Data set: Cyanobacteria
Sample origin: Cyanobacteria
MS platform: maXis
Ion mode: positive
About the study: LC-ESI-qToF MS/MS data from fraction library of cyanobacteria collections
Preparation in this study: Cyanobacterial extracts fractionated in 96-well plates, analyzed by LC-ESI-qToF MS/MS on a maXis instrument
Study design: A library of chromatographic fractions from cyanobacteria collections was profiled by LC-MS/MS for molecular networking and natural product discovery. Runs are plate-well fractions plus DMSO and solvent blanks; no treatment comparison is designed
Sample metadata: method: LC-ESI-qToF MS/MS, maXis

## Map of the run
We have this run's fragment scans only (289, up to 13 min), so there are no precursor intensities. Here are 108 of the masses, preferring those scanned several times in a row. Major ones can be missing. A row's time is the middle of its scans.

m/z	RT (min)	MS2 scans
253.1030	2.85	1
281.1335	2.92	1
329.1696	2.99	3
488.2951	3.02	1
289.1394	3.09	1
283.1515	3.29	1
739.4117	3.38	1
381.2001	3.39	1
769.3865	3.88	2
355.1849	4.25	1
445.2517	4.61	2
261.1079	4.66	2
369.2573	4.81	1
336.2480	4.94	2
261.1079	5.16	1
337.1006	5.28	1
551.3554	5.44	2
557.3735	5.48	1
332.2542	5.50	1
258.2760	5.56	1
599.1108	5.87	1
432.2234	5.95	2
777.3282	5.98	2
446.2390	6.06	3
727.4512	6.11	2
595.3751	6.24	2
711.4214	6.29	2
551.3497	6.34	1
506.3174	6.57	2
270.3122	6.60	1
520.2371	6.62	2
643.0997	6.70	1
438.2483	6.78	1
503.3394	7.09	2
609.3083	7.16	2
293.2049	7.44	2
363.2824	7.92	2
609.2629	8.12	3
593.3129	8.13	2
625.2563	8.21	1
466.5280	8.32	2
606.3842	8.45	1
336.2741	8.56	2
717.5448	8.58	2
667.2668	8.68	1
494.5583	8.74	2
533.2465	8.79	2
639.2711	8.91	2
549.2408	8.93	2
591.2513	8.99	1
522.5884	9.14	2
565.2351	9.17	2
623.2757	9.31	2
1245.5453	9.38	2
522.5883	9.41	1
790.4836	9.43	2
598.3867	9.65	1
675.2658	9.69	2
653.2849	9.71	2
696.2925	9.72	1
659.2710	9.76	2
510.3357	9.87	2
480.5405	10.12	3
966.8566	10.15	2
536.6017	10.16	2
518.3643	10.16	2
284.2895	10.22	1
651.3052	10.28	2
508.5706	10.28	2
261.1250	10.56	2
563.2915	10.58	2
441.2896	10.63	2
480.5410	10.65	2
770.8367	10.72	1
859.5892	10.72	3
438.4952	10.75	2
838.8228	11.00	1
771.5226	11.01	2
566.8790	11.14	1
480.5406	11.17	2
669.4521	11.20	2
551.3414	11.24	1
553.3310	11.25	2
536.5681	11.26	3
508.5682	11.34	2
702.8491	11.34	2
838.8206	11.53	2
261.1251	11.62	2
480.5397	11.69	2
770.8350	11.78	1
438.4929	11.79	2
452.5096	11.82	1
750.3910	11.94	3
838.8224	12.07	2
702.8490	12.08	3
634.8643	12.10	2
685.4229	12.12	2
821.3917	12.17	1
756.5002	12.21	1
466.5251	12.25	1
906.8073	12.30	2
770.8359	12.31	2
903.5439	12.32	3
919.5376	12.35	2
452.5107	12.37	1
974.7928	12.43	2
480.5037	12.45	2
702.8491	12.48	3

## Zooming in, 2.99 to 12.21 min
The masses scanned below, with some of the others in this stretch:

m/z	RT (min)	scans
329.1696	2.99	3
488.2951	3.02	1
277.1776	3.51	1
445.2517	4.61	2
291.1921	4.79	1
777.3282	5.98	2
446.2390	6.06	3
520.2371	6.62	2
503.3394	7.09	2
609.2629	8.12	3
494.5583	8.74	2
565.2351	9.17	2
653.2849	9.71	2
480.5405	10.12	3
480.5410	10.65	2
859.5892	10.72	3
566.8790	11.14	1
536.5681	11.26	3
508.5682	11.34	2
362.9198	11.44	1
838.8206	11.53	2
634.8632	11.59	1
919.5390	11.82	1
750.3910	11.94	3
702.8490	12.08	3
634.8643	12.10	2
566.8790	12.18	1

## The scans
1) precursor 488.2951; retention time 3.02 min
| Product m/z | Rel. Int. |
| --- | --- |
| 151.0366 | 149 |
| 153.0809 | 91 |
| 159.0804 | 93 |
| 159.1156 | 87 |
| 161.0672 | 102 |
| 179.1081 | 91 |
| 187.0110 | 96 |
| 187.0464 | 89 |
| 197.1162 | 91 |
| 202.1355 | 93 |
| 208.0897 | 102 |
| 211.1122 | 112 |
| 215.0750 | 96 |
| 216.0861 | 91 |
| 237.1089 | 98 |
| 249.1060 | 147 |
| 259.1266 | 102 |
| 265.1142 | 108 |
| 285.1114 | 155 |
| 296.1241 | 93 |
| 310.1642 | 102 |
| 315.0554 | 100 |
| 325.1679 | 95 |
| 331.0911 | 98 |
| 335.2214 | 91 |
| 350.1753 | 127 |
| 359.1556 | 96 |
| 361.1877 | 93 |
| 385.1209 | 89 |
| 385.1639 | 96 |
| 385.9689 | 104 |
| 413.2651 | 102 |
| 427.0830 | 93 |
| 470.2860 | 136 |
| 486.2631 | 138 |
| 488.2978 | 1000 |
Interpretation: Tentatively glycocholic acid, CC(CCC(=O)NCC(=O)O)C1CCC2C3C(O)CC4CC(O)CCC4(C)C3CC(O)C12C or a related isomer (C26H43NO6, [M+Na]+). This scan alone may not settle the call.
Peaks: 488.2978 C26H43NNaO6+ (precursor); 470.2860 C26H41NNaO5+ loss of H2O; 413.2651 C24H38NaO4+ loss of C2H5NO2; 325.1679 C17H25O6+; 285.1114 C15H18NaO4+; 237.1089 C11H18NaO4+; 211.1122 C15H15O+; 179.1081 C11H15O2+; 159.0804 C11H11O+; 151.0366 C6H8NaO3+

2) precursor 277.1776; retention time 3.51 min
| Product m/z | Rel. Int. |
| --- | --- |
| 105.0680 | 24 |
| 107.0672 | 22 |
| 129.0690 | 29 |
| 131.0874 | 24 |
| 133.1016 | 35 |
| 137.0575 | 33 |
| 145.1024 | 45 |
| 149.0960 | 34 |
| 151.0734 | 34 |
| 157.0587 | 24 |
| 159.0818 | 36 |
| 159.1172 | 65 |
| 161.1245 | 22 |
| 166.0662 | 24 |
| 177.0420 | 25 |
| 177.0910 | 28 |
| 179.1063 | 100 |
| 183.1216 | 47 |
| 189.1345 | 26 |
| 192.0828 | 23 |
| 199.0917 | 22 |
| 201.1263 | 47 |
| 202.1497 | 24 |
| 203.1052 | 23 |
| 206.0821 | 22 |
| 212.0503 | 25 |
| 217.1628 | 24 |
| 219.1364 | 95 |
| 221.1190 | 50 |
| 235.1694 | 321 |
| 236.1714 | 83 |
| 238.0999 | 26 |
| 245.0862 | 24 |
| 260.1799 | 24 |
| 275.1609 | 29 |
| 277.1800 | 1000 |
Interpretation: Best ion formula, uncertain: C17H25O3+.
Possible structures for C17H24O3 [M+H]+ (probability): 0.23 C=C1C(C2C(CCC(C)=O)C2(C)C)=CCC1OC(C)=O; 0.77 not listed
Peaks: 277.1800 C17H25O3+ (precursor); 235.1694 C15H23O2+ loss of C2H2O; 221.1190 C13H17O3+ loss of C4H8; 219.1364 C14H19O2+ loss of C3H6O; 203.1052 C13H15O2+ loss of C4H10O; 201.1263 C14H17O+ loss of C3H8O2; 179.1063 C11H15O2+ loss of C6H10O; 177.0910 C11H13O2+; 159.1172 C12H15+; 159.0818 C11H11O+; 151.0734 C9H11O2+; 149.0960 C10H13O+; 145.1024 C11H13+; 133.1016 C10H13+; 129.0690 C10H9+; 105.0680 C8H9+

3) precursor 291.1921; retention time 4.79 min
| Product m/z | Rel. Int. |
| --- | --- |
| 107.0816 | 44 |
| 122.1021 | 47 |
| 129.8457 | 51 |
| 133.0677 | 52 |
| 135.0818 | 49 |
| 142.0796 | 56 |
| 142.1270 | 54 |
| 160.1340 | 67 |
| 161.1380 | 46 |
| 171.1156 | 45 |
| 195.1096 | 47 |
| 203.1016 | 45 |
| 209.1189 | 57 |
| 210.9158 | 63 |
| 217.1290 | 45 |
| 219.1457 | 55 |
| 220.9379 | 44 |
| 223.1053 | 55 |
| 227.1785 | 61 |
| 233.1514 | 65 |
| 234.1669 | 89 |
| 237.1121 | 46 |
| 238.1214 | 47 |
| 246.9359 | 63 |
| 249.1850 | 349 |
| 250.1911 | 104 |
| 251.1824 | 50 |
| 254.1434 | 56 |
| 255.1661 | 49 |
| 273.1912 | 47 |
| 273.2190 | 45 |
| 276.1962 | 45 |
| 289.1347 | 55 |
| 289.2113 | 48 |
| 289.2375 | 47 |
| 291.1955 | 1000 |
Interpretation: Best ion formula, uncertain: C16H28NaO3+. This ion alone may not settle the call.

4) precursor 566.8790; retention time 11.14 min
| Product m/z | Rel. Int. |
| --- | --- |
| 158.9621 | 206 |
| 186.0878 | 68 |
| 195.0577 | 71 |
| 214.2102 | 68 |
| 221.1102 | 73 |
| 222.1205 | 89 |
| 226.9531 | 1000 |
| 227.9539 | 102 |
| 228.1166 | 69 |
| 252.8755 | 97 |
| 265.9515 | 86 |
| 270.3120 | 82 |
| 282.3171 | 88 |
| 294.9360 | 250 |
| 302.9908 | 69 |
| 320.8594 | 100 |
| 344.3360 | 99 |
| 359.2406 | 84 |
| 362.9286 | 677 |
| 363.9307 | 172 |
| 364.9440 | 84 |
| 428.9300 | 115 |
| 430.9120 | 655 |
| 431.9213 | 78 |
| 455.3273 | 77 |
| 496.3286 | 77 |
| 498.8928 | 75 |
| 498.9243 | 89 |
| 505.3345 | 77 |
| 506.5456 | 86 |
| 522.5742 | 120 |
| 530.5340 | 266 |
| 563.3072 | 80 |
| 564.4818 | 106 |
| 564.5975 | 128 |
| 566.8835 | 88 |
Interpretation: Likely inorganic or metal-containing ion. This scan alone may not settle the call.

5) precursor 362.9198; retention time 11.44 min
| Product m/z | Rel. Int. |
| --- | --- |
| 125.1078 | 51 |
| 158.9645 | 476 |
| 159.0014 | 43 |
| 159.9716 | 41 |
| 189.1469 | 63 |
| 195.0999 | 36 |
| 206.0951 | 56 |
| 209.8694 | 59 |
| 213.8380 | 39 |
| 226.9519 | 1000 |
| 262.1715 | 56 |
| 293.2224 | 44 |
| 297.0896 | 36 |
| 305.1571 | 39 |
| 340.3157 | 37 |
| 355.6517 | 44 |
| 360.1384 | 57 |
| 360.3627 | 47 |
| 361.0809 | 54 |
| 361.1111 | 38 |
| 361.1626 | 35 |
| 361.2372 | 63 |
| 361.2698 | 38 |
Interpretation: Likely inorganic or metal-containing ion.

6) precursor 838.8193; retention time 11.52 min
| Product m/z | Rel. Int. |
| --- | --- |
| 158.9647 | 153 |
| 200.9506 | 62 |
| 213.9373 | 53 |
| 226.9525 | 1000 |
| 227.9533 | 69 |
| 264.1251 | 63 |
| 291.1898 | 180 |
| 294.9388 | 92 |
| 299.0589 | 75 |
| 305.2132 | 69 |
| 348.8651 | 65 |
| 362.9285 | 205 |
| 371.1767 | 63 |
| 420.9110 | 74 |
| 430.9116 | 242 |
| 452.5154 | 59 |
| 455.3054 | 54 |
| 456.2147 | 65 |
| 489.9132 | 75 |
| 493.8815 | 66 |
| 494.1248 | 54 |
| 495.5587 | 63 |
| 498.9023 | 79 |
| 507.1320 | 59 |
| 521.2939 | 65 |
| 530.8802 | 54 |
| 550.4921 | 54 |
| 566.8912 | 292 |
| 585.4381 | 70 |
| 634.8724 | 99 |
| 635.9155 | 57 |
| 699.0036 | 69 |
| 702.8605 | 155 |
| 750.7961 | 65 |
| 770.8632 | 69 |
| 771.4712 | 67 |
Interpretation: Probably not a sample metabolite as such: salt cluster ion, C9H11N2O25Na11K+. This scan alone may not settle the call.

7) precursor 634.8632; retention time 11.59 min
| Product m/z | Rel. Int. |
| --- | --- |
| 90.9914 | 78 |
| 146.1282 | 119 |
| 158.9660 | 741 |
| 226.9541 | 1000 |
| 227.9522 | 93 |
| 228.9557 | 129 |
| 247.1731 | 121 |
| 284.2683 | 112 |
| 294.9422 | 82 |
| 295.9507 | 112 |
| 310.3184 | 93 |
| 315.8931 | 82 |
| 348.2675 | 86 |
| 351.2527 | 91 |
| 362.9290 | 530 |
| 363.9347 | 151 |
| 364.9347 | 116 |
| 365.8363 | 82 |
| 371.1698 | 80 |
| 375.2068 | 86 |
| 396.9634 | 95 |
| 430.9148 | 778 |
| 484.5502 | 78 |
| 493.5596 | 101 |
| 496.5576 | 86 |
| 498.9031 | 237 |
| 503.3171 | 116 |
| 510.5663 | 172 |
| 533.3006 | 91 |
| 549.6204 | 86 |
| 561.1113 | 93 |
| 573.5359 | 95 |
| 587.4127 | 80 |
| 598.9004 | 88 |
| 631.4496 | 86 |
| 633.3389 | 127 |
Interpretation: Likely inorganic or metal-containing ion. This scan alone may not settle the call.

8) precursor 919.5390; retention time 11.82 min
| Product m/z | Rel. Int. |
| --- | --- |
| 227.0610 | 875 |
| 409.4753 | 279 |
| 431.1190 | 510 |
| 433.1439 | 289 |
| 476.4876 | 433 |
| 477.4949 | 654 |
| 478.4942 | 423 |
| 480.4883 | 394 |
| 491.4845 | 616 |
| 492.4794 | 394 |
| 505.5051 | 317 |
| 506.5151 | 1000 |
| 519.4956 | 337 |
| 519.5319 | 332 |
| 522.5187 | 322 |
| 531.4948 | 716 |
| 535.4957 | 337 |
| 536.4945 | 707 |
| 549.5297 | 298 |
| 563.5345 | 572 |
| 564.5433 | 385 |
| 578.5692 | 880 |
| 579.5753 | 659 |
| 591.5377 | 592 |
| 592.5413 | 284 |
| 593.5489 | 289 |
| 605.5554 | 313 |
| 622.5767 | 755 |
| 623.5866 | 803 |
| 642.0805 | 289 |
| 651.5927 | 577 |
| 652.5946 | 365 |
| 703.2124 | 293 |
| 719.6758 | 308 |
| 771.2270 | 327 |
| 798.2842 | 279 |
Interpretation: Best ion formula, uncertain: C47H85O13P2+. This scan alone may not settle the call.
Peaks: 579.5753 C38H75O3+; 409.4753 C29H61+

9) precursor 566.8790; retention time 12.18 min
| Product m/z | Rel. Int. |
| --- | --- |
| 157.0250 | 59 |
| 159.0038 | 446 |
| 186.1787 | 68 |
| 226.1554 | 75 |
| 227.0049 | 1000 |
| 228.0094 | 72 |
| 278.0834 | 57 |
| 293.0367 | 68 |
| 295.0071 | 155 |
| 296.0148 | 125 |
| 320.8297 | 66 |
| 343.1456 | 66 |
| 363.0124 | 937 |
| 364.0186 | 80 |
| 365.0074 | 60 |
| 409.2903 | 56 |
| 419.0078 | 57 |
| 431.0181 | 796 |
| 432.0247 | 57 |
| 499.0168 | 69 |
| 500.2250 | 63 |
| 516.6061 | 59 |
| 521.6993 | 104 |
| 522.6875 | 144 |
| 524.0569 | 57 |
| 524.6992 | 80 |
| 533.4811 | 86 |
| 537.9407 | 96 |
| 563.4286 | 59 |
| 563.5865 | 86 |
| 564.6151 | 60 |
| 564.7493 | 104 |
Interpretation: Likely inorganic or metal-containing ion. This scan alone may not settle the call.

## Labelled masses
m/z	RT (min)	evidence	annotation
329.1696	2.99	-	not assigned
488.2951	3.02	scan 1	tentatively glycocholic acid or an isomer, C26H43NO6 [M+Na]+
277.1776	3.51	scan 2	tentatively C17H25O3+
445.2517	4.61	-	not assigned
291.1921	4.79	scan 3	tentatively C16H28NaO3+
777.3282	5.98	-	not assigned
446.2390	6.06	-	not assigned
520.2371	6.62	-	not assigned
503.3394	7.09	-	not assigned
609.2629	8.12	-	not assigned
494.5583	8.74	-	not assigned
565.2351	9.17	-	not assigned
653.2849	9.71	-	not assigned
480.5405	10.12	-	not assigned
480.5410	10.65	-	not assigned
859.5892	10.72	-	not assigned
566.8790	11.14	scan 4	probably an inorganic or metal-containing ion
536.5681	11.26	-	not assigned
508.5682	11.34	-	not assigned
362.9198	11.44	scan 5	probably an inorganic or metal-containing ion
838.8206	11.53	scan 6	probably a salt cluster ion
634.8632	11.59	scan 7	probably an inorganic or metal-containing ion
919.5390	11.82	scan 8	tentatively C47H85O13P2+
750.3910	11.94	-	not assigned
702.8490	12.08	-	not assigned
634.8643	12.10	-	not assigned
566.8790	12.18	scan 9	probably an inorganic or metal-containing ion